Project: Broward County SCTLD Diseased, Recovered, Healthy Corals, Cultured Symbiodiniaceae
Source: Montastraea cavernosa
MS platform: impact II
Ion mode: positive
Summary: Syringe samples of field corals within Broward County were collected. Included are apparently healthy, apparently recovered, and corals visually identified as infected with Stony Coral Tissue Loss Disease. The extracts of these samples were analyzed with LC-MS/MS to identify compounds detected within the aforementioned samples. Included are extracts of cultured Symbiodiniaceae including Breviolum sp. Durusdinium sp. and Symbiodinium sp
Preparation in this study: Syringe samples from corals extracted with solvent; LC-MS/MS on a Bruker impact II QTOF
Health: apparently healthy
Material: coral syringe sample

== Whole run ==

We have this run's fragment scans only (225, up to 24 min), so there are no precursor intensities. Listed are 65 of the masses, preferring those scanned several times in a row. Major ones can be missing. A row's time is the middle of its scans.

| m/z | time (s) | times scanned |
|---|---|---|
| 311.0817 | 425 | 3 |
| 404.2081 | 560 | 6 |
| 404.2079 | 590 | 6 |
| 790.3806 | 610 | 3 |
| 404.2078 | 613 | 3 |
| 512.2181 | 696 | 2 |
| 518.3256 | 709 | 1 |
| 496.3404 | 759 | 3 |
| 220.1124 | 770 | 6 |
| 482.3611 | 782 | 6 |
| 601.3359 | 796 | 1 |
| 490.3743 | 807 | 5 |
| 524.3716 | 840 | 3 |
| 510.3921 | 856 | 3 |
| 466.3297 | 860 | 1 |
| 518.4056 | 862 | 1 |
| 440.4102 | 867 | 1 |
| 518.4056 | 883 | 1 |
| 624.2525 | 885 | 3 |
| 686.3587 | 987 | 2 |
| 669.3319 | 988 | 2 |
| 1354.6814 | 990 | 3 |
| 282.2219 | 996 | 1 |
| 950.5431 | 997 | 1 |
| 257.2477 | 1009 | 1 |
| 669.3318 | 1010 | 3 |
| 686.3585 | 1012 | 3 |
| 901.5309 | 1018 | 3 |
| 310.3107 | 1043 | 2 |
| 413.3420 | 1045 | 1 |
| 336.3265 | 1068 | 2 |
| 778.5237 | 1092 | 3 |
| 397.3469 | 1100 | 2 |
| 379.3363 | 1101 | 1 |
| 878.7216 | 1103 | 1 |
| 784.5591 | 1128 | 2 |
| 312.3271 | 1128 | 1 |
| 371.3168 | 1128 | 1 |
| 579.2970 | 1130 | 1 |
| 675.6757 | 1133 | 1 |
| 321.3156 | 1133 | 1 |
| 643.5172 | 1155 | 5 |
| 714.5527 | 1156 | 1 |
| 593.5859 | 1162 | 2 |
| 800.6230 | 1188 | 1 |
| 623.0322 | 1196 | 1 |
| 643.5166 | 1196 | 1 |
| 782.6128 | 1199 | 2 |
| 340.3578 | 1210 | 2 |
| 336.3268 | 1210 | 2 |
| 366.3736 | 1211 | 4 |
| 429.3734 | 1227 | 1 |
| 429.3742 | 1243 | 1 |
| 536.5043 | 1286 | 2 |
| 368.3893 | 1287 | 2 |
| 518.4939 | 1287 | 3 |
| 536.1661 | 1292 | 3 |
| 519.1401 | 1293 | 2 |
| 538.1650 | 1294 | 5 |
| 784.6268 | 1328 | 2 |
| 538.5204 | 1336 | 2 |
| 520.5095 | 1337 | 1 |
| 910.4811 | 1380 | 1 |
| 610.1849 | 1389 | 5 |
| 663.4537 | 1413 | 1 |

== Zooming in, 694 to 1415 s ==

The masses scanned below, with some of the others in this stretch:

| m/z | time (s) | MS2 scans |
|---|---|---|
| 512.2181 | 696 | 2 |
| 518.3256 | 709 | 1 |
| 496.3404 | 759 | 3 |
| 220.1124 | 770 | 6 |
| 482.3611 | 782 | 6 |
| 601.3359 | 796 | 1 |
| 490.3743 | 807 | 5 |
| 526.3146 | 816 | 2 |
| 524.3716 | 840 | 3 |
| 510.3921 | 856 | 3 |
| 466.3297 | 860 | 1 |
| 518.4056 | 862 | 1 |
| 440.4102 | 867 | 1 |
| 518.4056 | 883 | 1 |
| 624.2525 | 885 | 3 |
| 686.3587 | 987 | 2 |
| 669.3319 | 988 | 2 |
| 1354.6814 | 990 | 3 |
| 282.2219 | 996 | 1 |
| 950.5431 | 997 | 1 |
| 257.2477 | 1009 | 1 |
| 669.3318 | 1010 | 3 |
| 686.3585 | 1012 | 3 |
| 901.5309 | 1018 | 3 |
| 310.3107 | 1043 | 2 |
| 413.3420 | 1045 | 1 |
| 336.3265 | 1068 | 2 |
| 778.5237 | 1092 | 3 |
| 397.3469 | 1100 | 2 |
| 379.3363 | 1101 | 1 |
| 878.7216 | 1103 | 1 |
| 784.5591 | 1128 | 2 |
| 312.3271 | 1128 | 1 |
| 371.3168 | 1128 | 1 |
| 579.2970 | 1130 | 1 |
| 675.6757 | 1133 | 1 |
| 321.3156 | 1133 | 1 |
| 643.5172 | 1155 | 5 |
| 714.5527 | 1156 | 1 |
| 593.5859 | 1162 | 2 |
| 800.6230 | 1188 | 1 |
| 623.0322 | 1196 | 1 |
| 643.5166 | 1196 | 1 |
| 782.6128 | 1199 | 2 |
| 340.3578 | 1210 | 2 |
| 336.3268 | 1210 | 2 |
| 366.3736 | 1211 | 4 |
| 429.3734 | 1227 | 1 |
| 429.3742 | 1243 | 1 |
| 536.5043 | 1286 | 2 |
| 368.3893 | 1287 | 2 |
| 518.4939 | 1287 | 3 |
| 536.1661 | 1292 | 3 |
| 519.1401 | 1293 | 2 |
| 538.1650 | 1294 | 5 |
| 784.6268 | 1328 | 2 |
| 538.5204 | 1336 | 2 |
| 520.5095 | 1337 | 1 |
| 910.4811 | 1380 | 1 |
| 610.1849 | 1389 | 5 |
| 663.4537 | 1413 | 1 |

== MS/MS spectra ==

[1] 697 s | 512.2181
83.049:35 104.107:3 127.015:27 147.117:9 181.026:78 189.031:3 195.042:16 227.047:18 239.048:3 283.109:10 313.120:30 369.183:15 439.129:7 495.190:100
Formula candidates: C21H40NO9P2+, score 0.36. Losses from the precursor: NH3 to 495.190. Fragments with one fitting formula: 147.117 C11H15+.

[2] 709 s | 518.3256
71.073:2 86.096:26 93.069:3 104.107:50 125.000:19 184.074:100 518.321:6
[M+H]+ of LPC 18:3, C26H48NO7P (rule-based lipid annotation). The chain is known only by its carbons and double bonds.
Peak formulas, by exact mass:
86.096: C5H12N+
104.107: C5H14NO+
125.000: C2H6O4P+
184.074: C5H15NO4P+
518.321: C26H49NO7P+ (precursor)

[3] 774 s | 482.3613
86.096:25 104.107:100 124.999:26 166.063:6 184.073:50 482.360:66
Lipid LPC O-16:0 (C24H52NO6P, [M+H]+), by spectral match. Class: ether lysophosphatidylcholine.
Peak formulas, by exact mass:
86.096: C5H12N+
104.107: C5H14NO+
124.999: C2H6O4P+
166.063: C5H13NO3P+
184.073: C5H15NO4P+
482.360: C24H53NO6P+ (precursor)

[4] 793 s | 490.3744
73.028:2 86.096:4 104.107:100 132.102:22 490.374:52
The ion is C26H52NO7+. Confidence 1.00.
Peak formulas, by exact mass:
104.107: C5H14NO+
132.102: C6H14NO2+
490.374: C26H52NO7+ (precursor)
Chance of each structure for C26H51NO7 [M+H]+:
LDGCC 16:0, CCCCCCCCCCCCCCCC(=O)OCC(O)COC(OCC[N+](C)(C)C)C(=O)[O-]: 26%
not listed: 74%

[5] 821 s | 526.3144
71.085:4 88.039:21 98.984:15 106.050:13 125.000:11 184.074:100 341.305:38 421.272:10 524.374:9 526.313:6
A weak lead: LPS 18:0, C24H48NO9P, [M+H]+. Confidence 0.60.
Peak formulas, by exact mass:
88.039: C3H6NO2+
98.984: H4O4P+
106.050: C3H8NO3+
125.000: C2H6O4P+
341.305: C21H41O3+
421.272: C21H42O6P+
526.313: C24H49NO9P+ (precursor)

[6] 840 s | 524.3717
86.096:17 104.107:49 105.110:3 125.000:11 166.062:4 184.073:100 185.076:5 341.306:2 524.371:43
lysophosphatidylcholine; LPC 18:0; C26H54NO7P; [M+H]+. Branching and the place of the chain on the backbone are not determined.
Peak formulas, by exact mass:
86.096: C5H12N+
104.107: C5H14NO+
125.000: C2H6O4P+
184.073: C5H15NO4P+
524.371: C26H55NO7P+ (precursor)

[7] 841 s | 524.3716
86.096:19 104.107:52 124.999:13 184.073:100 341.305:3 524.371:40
Lipid: LPC 18:0 (C26H54NO7P, [M+H]+). Branching and the place of the chain on the backbone are not determined.
Peak formulas, by exact mass:
86.096: C5H12N+
104.107: C5H14NO+
124.999: C2H6O4P+
184.073: C5H15NO4P+
524.371: C26H55NO7P+ (precursor)

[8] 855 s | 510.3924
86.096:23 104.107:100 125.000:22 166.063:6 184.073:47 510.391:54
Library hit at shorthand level: LPC O-18:0 | C26H56NO6P | [M+H]+. The spectrum gives chain length, not branching or attachment site. Class: ether lysophosphatidylcholine.
Peak formulas, by exact mass:
86.096: C5H12N+
104.107: C5H14NO+
125.000: C2H6O4P+
166.063: C5H13NO3P+
184.073: C5H15NO4P+
510.391: C26H57NO6P+ (precursor)

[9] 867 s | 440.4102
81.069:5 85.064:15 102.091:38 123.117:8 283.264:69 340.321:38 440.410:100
Likely formula C27H53NO3 ([M+H]+, ion C27H54NO3+). Confidence 0.96. Likely class: Fatty Acyls.
Peak formulas, by exact mass:
81.069: C6H9+
85.064: C5H9O+
102.091: C5H12NO+
123.117: C9H15+
283.264: C18H35O2+
340.321: C21H42NO2+
440.410: C27H54NO3+ (precursor)
Chance of each structure for C27H53NO3 [M+H]+:
CCCCCCCCCCCCCCCC(=O)OCCN1C(C)(C)CC(O)CC1(C)C (in silico): 20%
not listed: 80%

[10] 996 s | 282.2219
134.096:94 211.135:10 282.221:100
Likely formula C20H27N ([M+H]+, ion C20H28N+). Confidence 0.90. Likely class: Benzene and substituted derivatives.
Peak formulas, by exact mass:
134.096: C9H12N+
282.221: C20H28N+ (precursor)

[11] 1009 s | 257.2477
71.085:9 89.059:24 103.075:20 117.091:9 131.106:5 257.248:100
Likely formula C16H32O2 ([M+H]+, ion C16H33O2+). Confidence 0.96.
Peak formulas, by exact mass:
71.085: C5H11+
103.075: C5H11O2+
117.091: C6H13O2+
131.106: C7H15O2+
257.248: C16H33O2+ (precursor)
Chance of each structure for C16H32O2 [M+H]+:
Ethyl myristate, CCCCCCCCCCCCCC(=O)OCC: 32%
Dodecyl butyrate, CCCCCCCCCCCCOC(=O)CCC: 3%
Methyl pentadecanoate, CCCCCCCCCCCCCCC(=O)OC: 3%
not listed: 62%

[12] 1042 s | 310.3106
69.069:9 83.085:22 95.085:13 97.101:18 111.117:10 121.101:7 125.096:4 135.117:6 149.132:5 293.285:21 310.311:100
The ion is C20H40NO+. Confidence 1.00.
Peak formulas, by exact mass:
69.069: C5H9+
83.085: C6H11+
95.085: C7H11+
97.101: C7H13+
111.117: C8H15+
121.101: C9H13+
125.096: C8H13O+
135.117: C10H15+
149.132: C11H17+
293.285: C20H37O+ (loss of NH3)
310.311: C20H40NO+ (precursor)

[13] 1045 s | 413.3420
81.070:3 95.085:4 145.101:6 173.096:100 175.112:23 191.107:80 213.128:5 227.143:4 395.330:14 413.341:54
Likely formula C28H44O2 ([M+H]+, ion C28H45O2+). Confidence 0.98. Likely class: Steroids and steroid derivatives.
Peak formulas, by exact mass:
145.101: C11H13+
173.096: C12H13O+
175.112: C12H15O+
191.107: C12H15O2+
213.128: C15H17O+
395.330: C28H43O+ (loss of H2O)
413.341: C28H45O2+ (precursor)
Chance of each structure for C28H44O2 [M+H]+:
CC(C)C(C)CCC(C)C1CCC2C3=C(CCC21C)C1(C)CCC(O)CC1=CC3=O (in silico): 20%
not listed: 80%

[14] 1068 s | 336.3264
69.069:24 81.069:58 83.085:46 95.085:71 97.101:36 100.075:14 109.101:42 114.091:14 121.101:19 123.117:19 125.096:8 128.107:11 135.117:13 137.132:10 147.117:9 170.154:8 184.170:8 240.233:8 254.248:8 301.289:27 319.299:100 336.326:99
Likely formula C22H41NO ([M+H]+, ion C22H42NO+). Confidence 0.90.
Peak formulas, by exact mass:
69.069: C5H9+
81.069: C6H9+
83.085: C6H11+
95.085: C7H11+
97.101: C7H13+
100.075: C5H10NO+
109.101: C8H13+
114.091: C6H12NO+
121.101: C9H13+
123.117: C9H15+
125.096: C8H13O+
128.107: C7H14NO+
135.117: C10H15+
137.132: C10H17+
147.117: C11H15+
170.154: C10H20NO+
184.170: C11H22NO+
240.233: C15H30NO+ (loss of C7H12)
254.248: C16H32NO+ (loss of C6H10)
301.289: C22H37+ (loss of H2O + NH3)
319.299: C22H39O+ (loss of NH3)
336.326: C22H42NO+ (precursor)

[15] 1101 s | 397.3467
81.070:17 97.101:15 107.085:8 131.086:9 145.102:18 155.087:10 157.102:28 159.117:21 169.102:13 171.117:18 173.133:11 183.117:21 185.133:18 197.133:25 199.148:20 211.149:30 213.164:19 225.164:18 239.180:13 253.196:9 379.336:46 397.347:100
The ion is C28H45O+. Confidence 1.00. Likely class: Steroids and steroid derivatives.
Peak formulas, by exact mass:
81.070: C6H9+
97.101: C7H13+
107.085: C8H11+
131.086: C10H11+
145.102: C11H13+
157.102: C12H13+
159.117: C12H15+
169.102: C13H13+
171.117: C13H15+
173.133: C13H17+
183.117: C14H15+
185.133: C14H17+
197.133: C15H17+
199.148: C15H19+
211.149: C16H19+
213.164: C16H21+
225.164: C17H21+
239.180: C18H23+
253.196: C19H25+
379.336: C28H43+ (loss of H2O)
397.347: C28H45O+ (precursor)

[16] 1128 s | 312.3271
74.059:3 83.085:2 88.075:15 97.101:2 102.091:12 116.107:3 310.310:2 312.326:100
Likely formula C20H41NO ([M+H]+, ion C20H42NO+). Confidence 0.99. Likely class: Fatty Acyls.
Peak formulas, by exact mass:
74.059: C3H8NO+
83.085: C6H11+
88.075: C4H10NO+
97.101: C7H13+
102.091: C5H12NO+
116.107: C6H14NO+
312.326: C20H42NO+ (precursor)
Chance of each structure for C20H41NO [M+H]+:
Icosanamide, CCCCCCCCCCCCCCCCCCCC(N)=O: 50%
3,7,11,15-tetramethylhexadecanamide, CC(C)CCCC(C)CCCC(C)CCCC(C)CC(N)=O: 4%
not listed: 46%

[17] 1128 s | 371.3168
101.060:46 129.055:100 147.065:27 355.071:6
The ion is C22H43O4+. Confidence 0.96.
Peak formulas, by exact mass:
101.060: C5H9O2+
129.055: C6H9O3+
147.065: C6H11O4+

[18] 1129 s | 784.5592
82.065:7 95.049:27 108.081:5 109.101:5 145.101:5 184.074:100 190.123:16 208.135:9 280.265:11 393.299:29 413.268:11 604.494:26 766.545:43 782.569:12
Losses from the precursor: H2O to 766.545, C6H12O6 to 604.494. Fragments with one fitting formula: 82.065 C5H8N+.

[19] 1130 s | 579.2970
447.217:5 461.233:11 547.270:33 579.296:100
Likely formula C35H38N4O4 ([M+H]+, ion C35H39N4O4+). Confidence 0.85. Likely class: Tetrapyrroles and derivatives. This scan alone may not settle the call.
Peak formulas, by exact mass:
447.217: C29H27N4O+
461.233: C30H29N4O+
547.270: C34H35N4O3+ (loss of CH4O)
579.296: C35H39N4O4+ (precursor)
Chance of each structure for C35H38N4O4 [M+H]+:
C=Cc1c2[nH]c(c1C)C=C1NC(=C3c4[nH]c(c(C)c4C(=O)C3C(=O)OC)C=c3[nH]c(c(C)c3CC)=C2)C(CCC=O)C1C: 23%
C=Cc1c2[nH]c(c1C)C=C1NC(=C3c4[nH]c(c(C)c4C(=O)C3C(=O)OC)C=c3[nH]c(c(C=O)c3CC)=C2)C(CCC)C1C: 6%
C=C1C(=O)c2c(C)c3cc4nc(cc5nc(cc6[nH]c(c1c2[nH]3)C(CCC(=O)OC)C6C)C(C)=C5COC)C(C)=C4CC: 5%
not listed: 66%

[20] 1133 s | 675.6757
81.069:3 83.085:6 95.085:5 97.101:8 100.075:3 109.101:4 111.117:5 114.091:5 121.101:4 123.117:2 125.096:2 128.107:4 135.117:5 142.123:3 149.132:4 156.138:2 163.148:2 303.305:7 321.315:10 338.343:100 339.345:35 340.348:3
The ion is C44H87N2O2+. Confidence 0.99. Likely class: Fatty Acyls.
Peak formulas, by exact mass:
83.085: C6H11+
95.085: C7H11+
97.101: C7H13+
109.101: C8H13+
111.117: C8H15+
114.091: C6H12NO+
135.117: C10H15+
303.305: C22H39+
321.315: C22H41O+
338.343: C22H44NO+

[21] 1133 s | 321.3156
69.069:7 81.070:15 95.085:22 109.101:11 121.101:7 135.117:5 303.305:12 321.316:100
The ion is C22H41O+. Confidence 0.96.
Peak formulas, by exact mass:
69.069: C5H9+
81.070: C6H9+
95.085: C7H11+
109.101: C8H13+
121.101: C9H13+
135.117: C10H15+
303.305: C22H39+ (loss of H2O)
321.316: C22H41O+ (precursor)

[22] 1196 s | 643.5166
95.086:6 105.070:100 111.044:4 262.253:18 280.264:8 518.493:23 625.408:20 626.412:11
Ion formula probably C36H72N2O5P+. Confidence 0.70.
Peak formulas, by exact mass:
95.086: C7H11+
105.070: C8H9+
262.253: C18H32N+
280.264: C18H34NO+
518.493: C34H64NO2+
Chance of each structure for C36H71N2O5P [M+H]+:
CCCCCCCCCC=CCCC=CC(O)C(COP(=O)(O)CCN)NC(=O)CCCCCCCCCCCCCCC: 17%
not listed: 83%

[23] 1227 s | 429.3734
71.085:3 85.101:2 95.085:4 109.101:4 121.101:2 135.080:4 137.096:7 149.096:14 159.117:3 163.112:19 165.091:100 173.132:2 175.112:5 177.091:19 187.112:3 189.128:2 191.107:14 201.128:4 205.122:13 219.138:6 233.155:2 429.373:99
The ion is C29H49O2+. Confidence 0.99. Likely class: Prenol lipids.
Peak formulas, by exact mass:
95.085: C7H11+
137.096: C9H13O+
149.096: C10H13O+
163.112: C11H15O+
165.091: C10H13O2+
175.112: C12H15O+
177.091: C11H13O2+
191.107: C12H15O2+
205.122: C13H17O2+
219.138: C14H19O2+
429.373: C29H49O2+ (precursor)
Chance of each structure:
Cc1c(C)c2c(c(C)c1O)C=CC(C)(CCCC(C)CCCC(C)CCCC(C)C)O2 as [M+H]+: 12%
Tocopherylquinone, CC1=C(C)C(=O)C(CCC(C)(O)CCCC(C)CCCC(C)CCCC(C)C)=C(C)C1=O as [M+H-H2O]+: 9%
Cc1c(C)c2c(c(C)c1O)CCC(C)(CCCC(C)CCCC(C)CCCC(C)(C)O)O2 as [M+H-H2O]+: 4%
13-hydroxy-alpha-tocopherol, Cc1c(C)c2c(c(C)c1O)CCC(C)(CCCC(C)CCCC(C)CCCC(C)CO)O2 as [M+H-H2O]+: 3%
not listed: 72%

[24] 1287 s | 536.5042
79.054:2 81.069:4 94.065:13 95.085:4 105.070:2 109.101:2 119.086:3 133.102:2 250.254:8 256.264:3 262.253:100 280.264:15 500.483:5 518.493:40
Likely formula C34H65NO3 ([M+H]+, ion C34H66NO3+). Confidence 0.96.
Peak formulas, by exact mass:
94.065: C6H8N+
95.085: C7H11+
250.254: C17H32N+
262.253: C18H32N+
280.264: C18H34NO+
500.483: C34H62NO+ (loss of 2 H2O)
518.493: C34H64NO2+ (loss of H2O)

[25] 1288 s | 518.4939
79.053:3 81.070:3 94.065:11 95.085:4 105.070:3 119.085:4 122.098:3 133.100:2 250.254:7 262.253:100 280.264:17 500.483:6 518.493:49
Elutes with scan 24, and the two masses fit one molecule, C34H65NO3, as [M+H]+ there and [M+H-H2O]+ here. So this ion is probably C34H64NO2+.
Peak formulas, by exact mass:
94.065: C6H8N+
95.085: C7H11+
250.254: C17H32N+
262.253: C18H32N+
280.264: C18H34NO+
500.483: C34H62NO+ (loss of H2O)
518.493: C34H64NO2+ (precursor)

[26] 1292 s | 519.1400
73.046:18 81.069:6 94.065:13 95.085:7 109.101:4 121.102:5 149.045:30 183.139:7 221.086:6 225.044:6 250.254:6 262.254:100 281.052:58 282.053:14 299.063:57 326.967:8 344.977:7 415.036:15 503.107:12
Fragments with one fitting formula: 121.102 C9H13+, 95.085 C7H11+, 94.065 C6H8N+.

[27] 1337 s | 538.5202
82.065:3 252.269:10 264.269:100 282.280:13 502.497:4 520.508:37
Fragments are those of a ceramide. Mass fits Cer 18:1;O2/16:0, C34H67NO3, as [M+H]+.
Peak formulas, by exact mass:
252.269: C17H34N+
264.269: C18H34N+
282.280: C18H36NO+
520.508: C34H66NO2+ (loss of H2O)

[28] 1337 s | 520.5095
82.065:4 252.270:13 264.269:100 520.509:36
Appears at about the same time as scan 27, and together they fit one molecule, C34H67NO3, as [M+H]+ there and [M+H-H2O]+ here. So this ion is probably C34H66NO2+.
Peak formulas, by exact mass:
252.270: C17H34N+
264.269: C18H34N+
520.509: C34H66NO2+ (precursor)

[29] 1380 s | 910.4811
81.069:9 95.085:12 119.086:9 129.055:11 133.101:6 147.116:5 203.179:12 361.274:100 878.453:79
Losses from the precursor: CH4O to 878.453. Fragments with one fitting formula: 133.101 C10H13+, 119.086 C9H11+, 95.085 C7H11+, 81.069 C6H9+.

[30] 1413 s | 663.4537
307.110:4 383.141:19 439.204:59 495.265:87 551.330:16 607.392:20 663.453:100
Level 2: Tris(2,4-di-tert-butylphenyl)phosphate | C42H63O4P | [M+H]+ | CC(C)(C)c1ccc(OP(=O)(Oc2ccc(C(C)(C)C)cc2C(C)(C)C)Oc2ccc(C(C)(C)C)cc2C(C)(C)C)c(C(C)(C)C)c1. Compound class: Organic acids and derivatives / Organic phosphoric acids and derivatives.
Peak formulas, by exact mass:
383.141: C22H24O4P+
439.204: C26H32O4P+
495.265: C30H40O4P+
551.330: C34H48O4P+
607.392: C38H56O4P+ (loss of C4H8)
663.453: C42H64O4P+ (precursor)

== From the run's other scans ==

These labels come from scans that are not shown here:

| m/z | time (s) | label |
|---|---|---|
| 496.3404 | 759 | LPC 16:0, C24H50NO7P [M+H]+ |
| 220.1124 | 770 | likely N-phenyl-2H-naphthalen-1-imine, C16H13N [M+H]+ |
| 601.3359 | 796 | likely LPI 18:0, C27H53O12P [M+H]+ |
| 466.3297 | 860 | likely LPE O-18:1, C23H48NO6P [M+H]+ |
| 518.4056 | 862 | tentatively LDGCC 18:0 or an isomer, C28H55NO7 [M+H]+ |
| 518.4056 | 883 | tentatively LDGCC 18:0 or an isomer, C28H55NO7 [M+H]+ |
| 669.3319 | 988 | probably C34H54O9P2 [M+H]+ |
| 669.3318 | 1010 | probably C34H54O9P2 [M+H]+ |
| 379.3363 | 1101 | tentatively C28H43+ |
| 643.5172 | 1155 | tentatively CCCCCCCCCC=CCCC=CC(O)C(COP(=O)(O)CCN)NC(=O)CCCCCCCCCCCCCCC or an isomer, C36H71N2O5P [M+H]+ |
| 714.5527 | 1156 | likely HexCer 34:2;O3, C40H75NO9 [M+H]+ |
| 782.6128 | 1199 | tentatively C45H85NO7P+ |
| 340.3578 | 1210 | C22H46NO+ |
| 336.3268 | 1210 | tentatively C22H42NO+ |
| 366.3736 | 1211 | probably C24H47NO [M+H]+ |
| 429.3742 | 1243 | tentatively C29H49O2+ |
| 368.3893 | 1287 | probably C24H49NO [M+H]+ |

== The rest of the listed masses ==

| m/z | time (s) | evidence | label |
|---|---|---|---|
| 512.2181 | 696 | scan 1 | not assigned |
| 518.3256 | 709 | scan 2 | LPC 18:3, C26H48NO7P [M+H]+ |
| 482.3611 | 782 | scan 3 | putatively LPC O-16:0, C24H52NO6P [M+H]+ |
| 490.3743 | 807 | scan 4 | C26H52NO7+ |
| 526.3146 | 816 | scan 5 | tentatively LPS 18:0, C24H48NO9P [M+H]+ |
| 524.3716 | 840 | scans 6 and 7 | LPC 18:0, C26H54NO7P [M+H]+ |
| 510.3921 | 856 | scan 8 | putatively LPC O-18:0, C26H56NO6P [M+H]+ |
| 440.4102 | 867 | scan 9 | probably C27H53NO3 [M+H]+ |
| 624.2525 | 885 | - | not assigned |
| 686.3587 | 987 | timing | probably [M+NH4]+ of the molecule that gives 669.3319 (C34H54O9P2) |
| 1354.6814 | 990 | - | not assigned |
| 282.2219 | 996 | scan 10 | probably C20H27N [M+H]+ |
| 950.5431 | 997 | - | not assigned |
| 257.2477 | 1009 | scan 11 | probably C16H32O2 [M+H]+ |
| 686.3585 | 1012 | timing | probably [M+NH4]+ of the molecule that gives 669.3318 (C34H54O9P2) |
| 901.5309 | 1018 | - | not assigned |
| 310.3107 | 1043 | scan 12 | C20H40NO+ |
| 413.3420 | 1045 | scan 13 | probably C28H44O2 [M+H]+ |
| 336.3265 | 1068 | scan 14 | probably C22H41NO [M+H]+ |
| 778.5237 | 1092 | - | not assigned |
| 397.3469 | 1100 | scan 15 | C28H45O+ |
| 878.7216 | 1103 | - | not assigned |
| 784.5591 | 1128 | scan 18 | not assigned |
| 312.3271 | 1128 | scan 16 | probably C20H41NO [M+H]+ |
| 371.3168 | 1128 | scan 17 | C22H43O4+ |
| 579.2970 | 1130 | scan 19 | probably C35H38N4O4 [M+H]+ |
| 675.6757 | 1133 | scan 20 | C44H87N2O2+ |
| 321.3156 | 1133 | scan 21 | C22H41O+ |
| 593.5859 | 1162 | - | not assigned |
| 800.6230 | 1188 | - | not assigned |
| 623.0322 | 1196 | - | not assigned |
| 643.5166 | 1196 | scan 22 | tentatively C36H72N2O5P+ |
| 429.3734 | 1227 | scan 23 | C29H49O2+ |
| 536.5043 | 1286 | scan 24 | probably C34H65NO3 [M+H]+ |
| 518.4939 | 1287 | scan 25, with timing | probably [M+H-H2O]+ of the molecule that gives 536.5043 (C34H65NO3) |
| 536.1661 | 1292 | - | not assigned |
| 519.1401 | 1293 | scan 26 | not assigned |
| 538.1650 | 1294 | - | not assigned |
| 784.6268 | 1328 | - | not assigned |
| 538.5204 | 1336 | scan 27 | Cer 18:1;O2/16:0, C34H67NO3 [M+H]+ |
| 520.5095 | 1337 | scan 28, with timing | probably [M+H-H2O]+ of the molecule that gives 538.5204 (Cer 18:1;O2/16:0) |
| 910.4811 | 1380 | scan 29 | not assigned |
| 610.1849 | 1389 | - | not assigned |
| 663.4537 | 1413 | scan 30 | putatively Tris(2,4-di-tert-butylphenyl)phosphate, C42H63O4P [M+H]+, usually a lab contaminant |

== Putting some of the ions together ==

- At 988 s, 2 masses probably come from one molecule, C34H54O9P2: 669.3319 [M+H]+ and 686.3587 [M+NH4]+.
- At 1010 s, 2 masses probably come from one molecule, C34H54O9P2: 669.3318 [M+H]+ and 686.3585 [M+NH4]+.
- At 1286 s, 2 masses probably come from one molecule, C34H65NO3: 536.5043 [M+H]+ and 518.4939 [M+H-H2O]+.
- At 1336 s, 2 masses probably come from one molecule, Cer 18:1;O2/16:0 (C34H67NO3): 538.5204 [M+H]+ and 520.5095 [M+H-H2O]+.